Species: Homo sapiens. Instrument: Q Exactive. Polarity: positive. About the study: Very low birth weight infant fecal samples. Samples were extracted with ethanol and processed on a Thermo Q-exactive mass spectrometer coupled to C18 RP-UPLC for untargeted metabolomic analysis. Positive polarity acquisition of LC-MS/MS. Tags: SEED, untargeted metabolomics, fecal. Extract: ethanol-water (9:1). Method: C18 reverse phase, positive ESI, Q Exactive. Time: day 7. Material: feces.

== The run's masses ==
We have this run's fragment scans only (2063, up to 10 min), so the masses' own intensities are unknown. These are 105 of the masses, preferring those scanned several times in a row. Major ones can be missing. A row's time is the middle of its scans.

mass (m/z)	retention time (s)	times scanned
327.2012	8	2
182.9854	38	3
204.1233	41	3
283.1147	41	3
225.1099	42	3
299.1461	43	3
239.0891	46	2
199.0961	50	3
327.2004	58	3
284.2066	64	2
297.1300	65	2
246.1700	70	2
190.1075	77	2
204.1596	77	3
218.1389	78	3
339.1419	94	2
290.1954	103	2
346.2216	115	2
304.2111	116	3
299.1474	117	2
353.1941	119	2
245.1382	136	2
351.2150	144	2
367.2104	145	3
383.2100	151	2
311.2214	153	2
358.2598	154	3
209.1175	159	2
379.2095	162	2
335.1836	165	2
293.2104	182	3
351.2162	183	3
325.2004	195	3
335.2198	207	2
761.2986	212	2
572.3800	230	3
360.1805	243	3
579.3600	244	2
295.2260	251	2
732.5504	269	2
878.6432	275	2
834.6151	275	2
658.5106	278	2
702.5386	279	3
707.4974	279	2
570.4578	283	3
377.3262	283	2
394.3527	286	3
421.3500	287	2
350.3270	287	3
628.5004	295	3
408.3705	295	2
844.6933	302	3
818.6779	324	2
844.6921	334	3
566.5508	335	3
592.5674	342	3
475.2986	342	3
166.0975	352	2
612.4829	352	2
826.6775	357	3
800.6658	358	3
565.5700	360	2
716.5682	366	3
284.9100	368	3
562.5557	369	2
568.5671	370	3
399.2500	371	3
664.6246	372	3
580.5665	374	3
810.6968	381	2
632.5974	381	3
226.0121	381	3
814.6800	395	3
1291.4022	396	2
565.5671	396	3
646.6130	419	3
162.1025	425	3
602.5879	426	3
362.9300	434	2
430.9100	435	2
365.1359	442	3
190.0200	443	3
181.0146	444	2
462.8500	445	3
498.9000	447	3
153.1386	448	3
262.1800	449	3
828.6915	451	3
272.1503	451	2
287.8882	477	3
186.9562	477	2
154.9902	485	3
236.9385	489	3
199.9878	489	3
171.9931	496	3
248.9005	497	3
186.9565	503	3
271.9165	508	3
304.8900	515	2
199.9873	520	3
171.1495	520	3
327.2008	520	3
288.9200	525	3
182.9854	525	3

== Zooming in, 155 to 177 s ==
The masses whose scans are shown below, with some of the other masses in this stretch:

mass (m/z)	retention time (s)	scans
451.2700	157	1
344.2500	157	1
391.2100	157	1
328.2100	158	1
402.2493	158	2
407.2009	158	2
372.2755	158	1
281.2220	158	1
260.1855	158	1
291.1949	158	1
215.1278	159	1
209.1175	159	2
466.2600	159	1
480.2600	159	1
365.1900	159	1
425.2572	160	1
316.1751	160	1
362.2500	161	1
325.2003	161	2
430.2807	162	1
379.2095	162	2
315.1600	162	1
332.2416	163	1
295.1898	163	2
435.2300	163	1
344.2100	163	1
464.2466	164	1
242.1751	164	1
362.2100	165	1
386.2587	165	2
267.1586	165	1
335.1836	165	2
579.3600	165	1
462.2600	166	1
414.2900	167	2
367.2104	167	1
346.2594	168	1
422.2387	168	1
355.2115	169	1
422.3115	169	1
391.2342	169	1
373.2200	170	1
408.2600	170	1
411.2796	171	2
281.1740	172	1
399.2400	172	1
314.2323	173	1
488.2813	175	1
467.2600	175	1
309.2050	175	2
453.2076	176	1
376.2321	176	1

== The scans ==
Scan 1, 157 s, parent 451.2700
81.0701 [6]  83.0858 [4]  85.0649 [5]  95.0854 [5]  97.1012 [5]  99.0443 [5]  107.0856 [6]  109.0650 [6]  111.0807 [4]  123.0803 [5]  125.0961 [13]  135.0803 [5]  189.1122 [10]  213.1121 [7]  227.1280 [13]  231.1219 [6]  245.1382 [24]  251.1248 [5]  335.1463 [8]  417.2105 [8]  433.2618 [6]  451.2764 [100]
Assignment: Neutral losses: H2O to 433.2618. Formula candidates: C25H39O7+ 0.75. Under C25H39O7+: assigned product ions: 245.1382 C12H21O5+, 231.1219 C11H19O5+, 227.1280 C12H19O4+, 213.1121 C11H17O4+, 189.1122 C9H17O4+, 135.0803 C9H11O+, 125.0961 C8H13O+, 123.0803 C8H11O+, 111.0807 C7H11O+, 109.0650 C7H9O+, 107.0856 C8H11+, 99.0443 C5H7O2+, 97.1012 C7H13+, 95.0854 C7H11+, 85.0649 C5H9O+, 83.0858 C6H11+, 81.0701 C6H9+. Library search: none.

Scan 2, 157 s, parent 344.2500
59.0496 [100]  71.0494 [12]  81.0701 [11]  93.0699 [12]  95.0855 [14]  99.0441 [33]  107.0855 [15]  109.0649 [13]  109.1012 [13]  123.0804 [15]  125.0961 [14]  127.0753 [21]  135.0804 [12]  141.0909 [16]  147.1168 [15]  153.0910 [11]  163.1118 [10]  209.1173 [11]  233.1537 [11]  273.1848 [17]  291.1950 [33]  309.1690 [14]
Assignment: Fragments with one fitting formula: 109.1012 C8H13+, 107.0855 C8H11+, 95.0855 C7H11+, 93.0699 C7H9+, 81.0701 C6H9+, 71.0494 C4H7O+, 59.0496 C3H7O+. No formula scored well. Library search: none.

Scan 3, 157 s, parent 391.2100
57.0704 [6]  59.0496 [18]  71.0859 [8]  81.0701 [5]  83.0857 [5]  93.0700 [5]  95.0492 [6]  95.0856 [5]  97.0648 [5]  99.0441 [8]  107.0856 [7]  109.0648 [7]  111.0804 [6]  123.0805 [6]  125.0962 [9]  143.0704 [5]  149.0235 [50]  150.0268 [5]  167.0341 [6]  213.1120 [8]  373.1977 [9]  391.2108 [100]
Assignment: C22H31O6+; most likely C22H30O6 as [M+H]+. No structure assigned. This scan alone may not settle the call.
Annotated peaks: 391.2108: C22H31O6+ (precursor); 213.1120: C11H17O4+ (C11H14O2 lost); 167.0341: C8H7O4+; 149.0235: C8H5O3+; 143.0704: C7H11O3+; 125.0962: C8H13O+; 123.0805: C8H11O+; 111.0804: C7H11O+; 109.0648: C7H9O+; 107.0856: C8H11+; 99.0441: C5H7O2+; 97.0648: C6H9O+; 95.0856: C7H11+; 95.0492: C6H7O+; 93.0700: C7H9+; 83.0857: C6H11+; 81.0701: C6H9+; 71.0859: C5H11+; 59.0496: C3H7O+; 57.0704: C4H9+

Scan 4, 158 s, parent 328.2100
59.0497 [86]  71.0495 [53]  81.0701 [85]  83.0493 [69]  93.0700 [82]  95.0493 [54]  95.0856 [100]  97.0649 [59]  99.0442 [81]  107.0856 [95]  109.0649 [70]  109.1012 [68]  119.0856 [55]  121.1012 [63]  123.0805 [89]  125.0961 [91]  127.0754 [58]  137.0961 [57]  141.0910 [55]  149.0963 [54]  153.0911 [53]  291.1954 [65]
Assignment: Ion formula probably C17H30NO5+. This scan alone may not settle the call.
Annotated peaks: 153.0911: C9H13O2+ (C8H17NO3 lost); 149.0963: C10H13O+ (C7H17NO4 lost); 141.0910: C8H13O2+ (C9H17NO3 lost); 137.0961: C9H13O+ (C8H17NO4 lost); 127.0754: C7H11O2+; 125.0961: C8H13O+; 123.0805: C8H11O+; 119.0856: C9H11+; 109.1012: C8H13+; 109.0649: C7H9O+; 107.0856: C8H11+; 99.0442: C5H7O2+; 97.0649: C6H9O+; 95.0856: C7H11+; 95.0493: C6H7O+; 93.0700: C7H9+; 83.0493: C5H7O+; 81.0701: C6H9+; 71.0495: C4H7O+; 59.0497: C3H7O+

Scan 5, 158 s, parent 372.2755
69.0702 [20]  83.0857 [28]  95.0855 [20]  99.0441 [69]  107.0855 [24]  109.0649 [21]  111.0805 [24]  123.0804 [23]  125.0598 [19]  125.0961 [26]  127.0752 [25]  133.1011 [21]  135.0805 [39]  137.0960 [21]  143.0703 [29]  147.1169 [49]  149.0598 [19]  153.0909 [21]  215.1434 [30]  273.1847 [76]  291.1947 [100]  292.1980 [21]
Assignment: C20H38NO5+; most likely C20H34O5 as [M+NH4]+. No structure assigned. This scan alone may not settle the call.
Annotated peaks: 291.1947: C18H27O3+; 273.1847: C18H25O2+; 153.0909: C9H13O2+; 149.0598: C9H9O2+; 147.1169: C11H15+; 143.0703: C7H11O3+; 137.0960: C9H13O+; 135.0805: C9H11O+; 133.1011: C10H13+; 127.0752: C7H11O2+; 125.0961: C8H13O+; 125.0598: C7H9O2+; 123.0804: C8H11O+; 111.0805: C7H11O+; 109.0649: C7H9O+; 107.0855: C8H11+; 99.0441: C5H7O2+; 95.0855: C7H11+; 83.0857: C6H11+; 69.0702: C5H9+

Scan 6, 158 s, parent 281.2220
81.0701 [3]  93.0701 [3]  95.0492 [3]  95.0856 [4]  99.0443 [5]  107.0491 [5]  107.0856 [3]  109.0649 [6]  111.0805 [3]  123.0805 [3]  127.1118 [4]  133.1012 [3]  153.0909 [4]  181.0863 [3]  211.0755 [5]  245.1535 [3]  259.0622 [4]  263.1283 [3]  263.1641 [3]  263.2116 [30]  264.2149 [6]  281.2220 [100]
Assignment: C16H29N2O2+; most likely C16H28N2O2 as [M+H]+. No structure assigned.
Annotated peaks: 281.2220: C16H29N2O2+ (precursor); 263.2116: C16H27N2O+ (H2O lost); 153.0909: C9H13O2+ (C7H16N2 lost); 133.1012: C10H13+ (C6H16N2O2 lost); 127.1118: C8H15O+ (C8H14N2O lost); 123.0805: C8H11O+ (C8H18N2O lost); 111.0805: C7H11O+ (C9H18N2O lost); 109.0649: C7H9O+ (C9H20N2O lost); 107.0856: C8H11+ (C8H18N2O2 lost); 107.0491: C7H7O+ (C9H22N2O lost); 99.0443: C5H7O2+ (C11H22N2 lost); 95.0856: C7H11+ (C9H18N2O2 lost); 95.0492: C6H7O+ (C10H22N2O lost); 93.0701: C7H9+ (C9H20N2O2 lost); 81.0701: C6H9+

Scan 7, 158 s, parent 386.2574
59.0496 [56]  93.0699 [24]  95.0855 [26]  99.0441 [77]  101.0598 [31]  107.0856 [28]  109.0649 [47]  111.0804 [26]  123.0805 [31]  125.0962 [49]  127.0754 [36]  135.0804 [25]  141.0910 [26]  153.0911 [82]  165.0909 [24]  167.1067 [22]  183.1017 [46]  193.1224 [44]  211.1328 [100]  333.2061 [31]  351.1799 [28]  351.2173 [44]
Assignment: Fragments with one fitting formula: 107.0856 C8H11+, 95.0855 C7H11+, 93.0699 C7H9+, 59.0496 C3H7O+. No formula scored well. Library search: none.

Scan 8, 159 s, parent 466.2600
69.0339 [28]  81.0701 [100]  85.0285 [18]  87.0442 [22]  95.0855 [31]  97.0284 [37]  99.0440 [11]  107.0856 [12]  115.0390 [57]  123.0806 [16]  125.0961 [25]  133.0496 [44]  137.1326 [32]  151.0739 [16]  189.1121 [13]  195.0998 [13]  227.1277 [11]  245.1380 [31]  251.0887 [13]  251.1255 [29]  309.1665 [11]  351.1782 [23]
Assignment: Fragments with one fitting formula: 137.1326 C10H17+, 115.0390 C5H7O3+, 107.0856 C8H11+, 95.0855 C7H11+, 87.0442 C4H7O2+, 85.0285 C4H5O2+, 81.0701 C6H9+, 69.0339 C4H5O+. No formula scored well. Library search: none.

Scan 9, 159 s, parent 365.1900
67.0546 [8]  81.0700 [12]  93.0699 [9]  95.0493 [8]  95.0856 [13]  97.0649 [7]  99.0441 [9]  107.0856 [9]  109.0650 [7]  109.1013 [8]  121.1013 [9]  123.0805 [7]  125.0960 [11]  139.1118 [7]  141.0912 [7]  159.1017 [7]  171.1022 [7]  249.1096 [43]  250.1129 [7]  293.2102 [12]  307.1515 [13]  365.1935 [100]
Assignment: Ion formula probably C18H30NaO6+.
Annotated peaks: 365.1935: C18H30NaO6+ (precursor); 307.1515: C15H24NaO5+ (C3H6O lost); 249.1096: C12H18NaO4+ (C6H12O2 lost); 171.1022: C9H15O3+ (C9H15NaO3 lost); 159.1017: C8H15O3+; 141.0912: C8H13O2+; 139.1118: C9H15O+; 125.0960: C8H13O+; 123.0805: C8H11O+; 109.1013: C8H13+; 109.0650: C7H9O+; 107.0856: C8H11+; 99.0441: C5H7O2+; 97.0649: C6H9O+; 95.0856: C7H11+; 95.0493: C6H7O+; 93.0699: C7H9+; 81.0700: C6H9+; 67.0546: C5H7+

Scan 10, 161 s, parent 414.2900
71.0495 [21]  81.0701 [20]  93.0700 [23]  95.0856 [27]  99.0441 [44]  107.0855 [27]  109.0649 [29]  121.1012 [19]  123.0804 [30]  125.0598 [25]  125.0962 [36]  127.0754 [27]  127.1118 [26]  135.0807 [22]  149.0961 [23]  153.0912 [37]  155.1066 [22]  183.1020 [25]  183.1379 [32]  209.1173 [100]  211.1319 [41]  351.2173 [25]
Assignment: Fragments with one fitting formula: 107.0855 C8H11+, 95.0856 C7H11+, 93.0700 C7H9+, 81.0701 C6H9+, 71.0495 C4H7O+. No formula scored well. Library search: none.

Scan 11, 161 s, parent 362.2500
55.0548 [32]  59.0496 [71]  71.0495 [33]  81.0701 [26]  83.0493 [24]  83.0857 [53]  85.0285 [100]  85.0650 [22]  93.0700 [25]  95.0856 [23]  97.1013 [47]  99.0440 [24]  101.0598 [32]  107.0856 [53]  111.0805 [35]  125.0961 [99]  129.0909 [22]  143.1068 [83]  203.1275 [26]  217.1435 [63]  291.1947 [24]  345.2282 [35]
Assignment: Fragments with one fitting formula: 107.0856 C8H11+, 97.1013 C7H13+, 95.0856 C7H11+, 93.0700 C7H9+, 85.0285 C4H5O2+, 83.0857 C6H11+, 81.0701 C6H9+, 71.0495 C4H7O+, 59.0496 C3H7O+, 55.0548 C4H7+. No formula scored well. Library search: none.

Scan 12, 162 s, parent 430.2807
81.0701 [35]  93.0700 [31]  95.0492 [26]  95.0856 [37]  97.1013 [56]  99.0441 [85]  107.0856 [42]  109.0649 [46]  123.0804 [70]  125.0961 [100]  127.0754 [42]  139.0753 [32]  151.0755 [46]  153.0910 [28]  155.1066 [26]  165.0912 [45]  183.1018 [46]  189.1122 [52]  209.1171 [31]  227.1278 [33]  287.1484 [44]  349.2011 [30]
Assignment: C22H40NO7+; most likely C22H36O7 as [M+NH4]+. No structure assigned.
Annotated peaks: 349.2011: C20H29O5+; 287.1484: C14H23O6+ (C8H17NO lost); 227.1278: C12H19O4+; 209.1171: C12H17O3+; 189.1122: C9H17O4+; 183.1018: C10H15O3+; 165.0912: C10H13O2+; 155.1066: C9H15O2+; 153.0910: C9H13O2+; 151.0755: C9H11O2+; 139.0753: C8H11O2+; 127.0754: C7H11O2+; 125.0961: C8H13O+; 123.0804: C8H11O+; 109.0649: C7H9O+; 107.0856: C8H11+; 99.0441: C5H7O2+; 97.1013: C7H13+; 95.0856: C7H11+; 95.0492: C6H7O+; 93.0700: C7H9+; 81.0701: C6H9+

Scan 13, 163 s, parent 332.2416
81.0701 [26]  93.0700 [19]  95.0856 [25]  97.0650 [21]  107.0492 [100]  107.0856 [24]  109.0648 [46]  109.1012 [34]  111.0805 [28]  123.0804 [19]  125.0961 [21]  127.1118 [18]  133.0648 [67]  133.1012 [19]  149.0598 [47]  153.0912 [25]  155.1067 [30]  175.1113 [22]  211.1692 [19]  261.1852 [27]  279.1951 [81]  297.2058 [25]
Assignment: C17H34NO5+; most likely C17H30O5 as [M+NH4]+. No structure assigned.
Annotated peaks: 297.2058: C17H29O4+ (H2O + NH3 lost); 279.1951: C17H27O3+ (2 H2O + NH3 lost); 261.1852: C17H25O2+; 211.1692: C13H23O2+ (C4H11NO3 lost); 175.1113: C12H15O+; 155.1067: C9H15O2+ (C8H19NO3 lost); 153.0912: C9H13O2+; 149.0598: C9H9O2+; 133.1012: C10H13+; 133.0648: C9H9O+; 127.1118: C8H15O+; 125.0961: C8H13O+; 123.0804: C8H11O+; 111.0805: C7H11O+; 109.1012: C8H13+; 109.0648: C7H9O+; 107.0856: C8H11+; 107.0492: C7H7O+; 97.0650: C6H9O+; 95.0856: C7H11+; 93.0700: C7H9+; 81.0701: C6H9+

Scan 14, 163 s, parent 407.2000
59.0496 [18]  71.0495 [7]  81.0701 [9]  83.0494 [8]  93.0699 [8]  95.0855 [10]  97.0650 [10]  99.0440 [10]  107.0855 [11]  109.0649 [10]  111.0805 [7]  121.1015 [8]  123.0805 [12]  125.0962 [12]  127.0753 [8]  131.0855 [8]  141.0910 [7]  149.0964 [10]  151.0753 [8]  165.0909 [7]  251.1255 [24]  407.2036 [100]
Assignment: Fragments with one fitting formula: 149.0964 C10H13O+, 131.0855 C10H11+, 107.0855 C8H11+, 95.0855 C7H11+, 93.0699 C7H9+, 83.0494 C5H7O+, 81.0701 C6H9+, 71.0495 C4H7O+, 59.0496 C3H7O+. Formula candidates: C17H31N2O9+ 0.23. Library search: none.

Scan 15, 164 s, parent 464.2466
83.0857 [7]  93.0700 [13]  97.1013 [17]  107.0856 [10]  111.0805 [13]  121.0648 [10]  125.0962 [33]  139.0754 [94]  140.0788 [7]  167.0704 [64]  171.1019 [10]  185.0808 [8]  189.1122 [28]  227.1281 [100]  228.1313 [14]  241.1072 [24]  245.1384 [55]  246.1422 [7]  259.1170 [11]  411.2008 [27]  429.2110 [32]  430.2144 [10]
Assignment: Ion formula probably C21H38NO10+.
Annotated peaks: 429.2110: C21H33O9+ (H2O + NH3 lost); 411.2008: C21H31O8+ (2 H2O + NH3 lost); 259.1170: C12H19O6+; 245.1384: C12H21O5+; 241.1072: C12H17O5+; 227.1281: C12H19O4+; 189.1122: C9H17O4+; 185.0808: C9H13O4+; 171.1019: C9H15O3+; 167.0704: C9H11O3+; 139.0754: C8H11O2+; 125.0962: C8H13O+; 121.0648: C8H9O+; 111.0805: C7H11O+; 107.0856: C8H11+; 97.1013: C7H13+; 93.0700: C7H9+; 83.0857: C6H11+

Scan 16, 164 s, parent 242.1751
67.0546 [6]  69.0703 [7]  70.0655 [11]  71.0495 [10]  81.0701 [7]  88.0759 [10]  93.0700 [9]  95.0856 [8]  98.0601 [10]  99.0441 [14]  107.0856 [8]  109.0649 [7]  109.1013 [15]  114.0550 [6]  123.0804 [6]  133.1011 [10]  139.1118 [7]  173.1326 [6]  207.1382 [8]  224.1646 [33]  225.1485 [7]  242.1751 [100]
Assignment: Composition C13H24NO3+; not identified further.
Annotated peaks: 242.1751: C13H24NO3+ (precursor); 225.1485: C13H21O3+ (NH3 lost); 224.1646: C13H22NO2+ (H2O lost); 207.1382: C13H19O2+ (H2O + NH3 lost); 139.1118: C9H15O+ (C4H9NO2 lost); 133.1011: C10H13+; 123.0804: C8H11O+ (C5H13NO2 lost); 114.0550: C5H8NO2+ (C8H16O lost); 109.1013: C8H13+ (C5H11NO3 lost); 109.0649: C7H9O+ (C6H15NO2 lost); 107.0856: C8H11+ (C5H13NO3 lost); 99.0441: C5H7O2+ (C8H17NO lost); 98.0601: C5H8NO+ (C8H16O2 lost); 95.0856: C7H11+ (C6H13NO3 lost); 93.0700: C7H9+ (C6H15NO3 lost); 88.0759: C4H10NO+ (C9H14O2 lost); 81.0701: C6H9+ (C7H15NO3 lost); 71.0495: C4H7O+ (C9H17NO2 lost); 70.0655: C4H8N+ (C9H16O3 lost); 69.0703: C5H9+ (C8H15NO3 lost); 67.0546: C5H7+ (C8H17NO3 lost)

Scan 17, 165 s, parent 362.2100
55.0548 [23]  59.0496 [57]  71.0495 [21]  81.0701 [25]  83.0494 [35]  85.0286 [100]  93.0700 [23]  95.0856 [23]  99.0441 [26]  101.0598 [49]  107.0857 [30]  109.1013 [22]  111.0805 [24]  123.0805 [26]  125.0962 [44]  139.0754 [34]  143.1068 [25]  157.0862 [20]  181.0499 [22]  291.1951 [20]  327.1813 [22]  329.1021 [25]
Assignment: Fragments with one fitting formula: 157.0862 C8H13O3+, 109.1013 C8H13+, 107.0857 C8H11+, 95.0856 C7H11+, 93.0700 C7H9+, 85.0286 C4H5O2+, 83.0494 C5H7O+, 81.0701 C6H9+, 71.0495 C4H7O+, 59.0496 C3H7O+, 55.0548 C4H7+. Formula candidates: C17H33NO5P+ 0.18; C24H28NO2+ 0.12. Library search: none.

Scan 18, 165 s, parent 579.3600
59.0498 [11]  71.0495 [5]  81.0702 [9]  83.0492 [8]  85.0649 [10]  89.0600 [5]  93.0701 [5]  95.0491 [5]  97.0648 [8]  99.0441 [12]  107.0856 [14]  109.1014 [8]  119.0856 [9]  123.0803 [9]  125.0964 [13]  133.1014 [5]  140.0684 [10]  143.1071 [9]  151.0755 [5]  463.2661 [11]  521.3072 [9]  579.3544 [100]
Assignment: Fragments with one fitting formula: 143.1071 C8H15O2+, 133.1014 C10H13+, 125.0964 C8H13O+, 119.0856 C9H11+, 109.1014 C8H13+, 107.0856 C8H11+, 93.0701 C7H9+, 89.0600 C4H9O2+, 81.0702 C6H9+, 71.0495 C4H7O+, 59.0498 C3H7O+. Possible markers: 89.0600 (polyethylene glycol unit). No formula scored well. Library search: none.

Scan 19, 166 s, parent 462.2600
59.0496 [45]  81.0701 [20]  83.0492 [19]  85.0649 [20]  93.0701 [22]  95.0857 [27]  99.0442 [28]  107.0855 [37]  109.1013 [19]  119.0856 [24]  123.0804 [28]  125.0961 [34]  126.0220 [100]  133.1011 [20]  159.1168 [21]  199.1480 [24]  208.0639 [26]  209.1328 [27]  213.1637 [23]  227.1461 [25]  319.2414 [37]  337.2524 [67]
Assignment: Fragments with one fitting formula: 159.1168 C12H15+, 133.1011 C10H13+, 119.0856 C9H11+, 109.1013 C8H13+, 107.0855 C8H11+, 95.0857 C7H11+, 93.0701 C7H9+, 81.0701 C6H9+, 59.0496 C3H7O+. No formula scored well. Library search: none.

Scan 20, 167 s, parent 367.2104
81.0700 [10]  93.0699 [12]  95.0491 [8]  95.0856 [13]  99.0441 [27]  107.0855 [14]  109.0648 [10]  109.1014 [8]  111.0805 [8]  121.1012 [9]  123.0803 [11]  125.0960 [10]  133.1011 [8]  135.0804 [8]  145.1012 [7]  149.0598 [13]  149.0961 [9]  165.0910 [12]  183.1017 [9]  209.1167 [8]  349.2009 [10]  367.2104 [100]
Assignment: Composition C20H31O6+; not identified further. This scan alone may not settle the call.
Annotated peaks: 367.2104: C20H31O6+ (precursor); 349.2009: C20H29O5+ (H2O lost); 209.1167: C12H17O3+ (C8H14O3 lost); 183.1017: C10H15O3+ (C10H16O3 lost); 165.0910: C10H13O2+; 149.0961: C10H13O+; 149.0598: C9H9O2+; 145.1012: C11H13+; 135.0804: C9H11O+; 133.1011: C10H13+; 125.0960: C8H13O+; 123.0803: C8H11O+; 111.0805: C7H11O+; 109.1014: C8H13+; 109.0648: C7H9O+; 107.0855: C8H11+; 99.0441: C5H7O2+; 95.0856: C7H11+; 95.0491: C6H7O+; 93.0699: C7H9+; 81.0700: C6H9+

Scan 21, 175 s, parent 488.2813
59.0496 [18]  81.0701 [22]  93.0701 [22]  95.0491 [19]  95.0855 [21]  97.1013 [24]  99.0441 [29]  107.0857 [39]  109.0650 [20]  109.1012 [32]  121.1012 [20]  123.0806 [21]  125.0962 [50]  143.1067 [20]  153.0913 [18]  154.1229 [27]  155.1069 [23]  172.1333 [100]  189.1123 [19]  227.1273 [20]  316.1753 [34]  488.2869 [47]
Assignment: Fragments with one fitting formula: 155.1069 C9H15O2+, 109.1012 C8H13+, 107.0857 C8H11+, 97.1013 C7H13+, 95.0855 C7H11+, 93.0701 C7H9+, 81.0701 C6H9+, 59.0496 C3H7O+. No formula scored well. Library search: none.

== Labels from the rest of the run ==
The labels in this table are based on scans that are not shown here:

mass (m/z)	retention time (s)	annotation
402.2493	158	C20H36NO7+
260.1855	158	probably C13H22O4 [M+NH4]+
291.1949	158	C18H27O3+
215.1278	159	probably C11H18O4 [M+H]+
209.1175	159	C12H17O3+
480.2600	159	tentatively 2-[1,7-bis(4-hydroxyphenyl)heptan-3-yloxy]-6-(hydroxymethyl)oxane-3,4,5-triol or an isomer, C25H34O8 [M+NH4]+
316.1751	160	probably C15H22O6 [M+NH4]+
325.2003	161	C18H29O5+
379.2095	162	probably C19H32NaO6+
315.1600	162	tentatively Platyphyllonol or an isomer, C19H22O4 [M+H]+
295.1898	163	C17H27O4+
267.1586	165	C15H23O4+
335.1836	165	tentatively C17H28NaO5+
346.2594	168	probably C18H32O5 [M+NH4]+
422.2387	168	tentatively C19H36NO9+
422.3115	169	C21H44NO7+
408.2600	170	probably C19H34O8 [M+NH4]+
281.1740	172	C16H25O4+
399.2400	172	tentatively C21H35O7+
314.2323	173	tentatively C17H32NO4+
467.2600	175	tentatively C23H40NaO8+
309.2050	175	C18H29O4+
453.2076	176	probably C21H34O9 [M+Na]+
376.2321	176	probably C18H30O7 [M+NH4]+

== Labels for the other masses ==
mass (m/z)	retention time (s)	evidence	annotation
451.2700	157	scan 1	unknown
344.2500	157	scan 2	unknown
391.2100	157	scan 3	probably C22H30O6 [M+H]+
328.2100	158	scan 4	tentatively C17H30NO5+
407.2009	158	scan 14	unknown
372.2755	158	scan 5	probably C20H34O5 [M+NH4]+
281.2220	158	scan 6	probably C16H28N2O2 [M+H]+
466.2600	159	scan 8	unknown
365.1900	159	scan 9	tentatively C18H30NaO6+
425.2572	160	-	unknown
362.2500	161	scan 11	unknown
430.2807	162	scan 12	probably C22H36O7 [M+NH4]+
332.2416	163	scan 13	probably C17H30O5 [M+NH4]+
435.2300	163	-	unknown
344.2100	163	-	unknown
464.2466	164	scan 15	tentatively C21H38NO10+
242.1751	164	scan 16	C13H24NO3+
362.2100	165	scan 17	unknown
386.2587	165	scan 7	unknown
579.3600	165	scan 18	unknown
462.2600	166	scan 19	unknown
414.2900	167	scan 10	unknown
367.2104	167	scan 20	probably C20H31O6+
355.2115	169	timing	probably [M+H-2H2O]+ of the molecule that gives 408.2600 (C19H34O8)
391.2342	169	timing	probably [M+H]+ of the molecule that gives 408.2600 (C19H34O8)
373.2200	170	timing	probably [M+H-H2O]+ of the molecule that gives 408.2600 (C19H34O8)
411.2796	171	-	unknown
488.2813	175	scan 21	unknown

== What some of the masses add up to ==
- At 170 s, 4 masses probably come from one molecule, C19H34O8: 408.2600 [M+NH4]+, 391.2342 [M+H]+, 373.2200 [M+H-H2O]+ and 355.2115 [M+H-2H2O]+.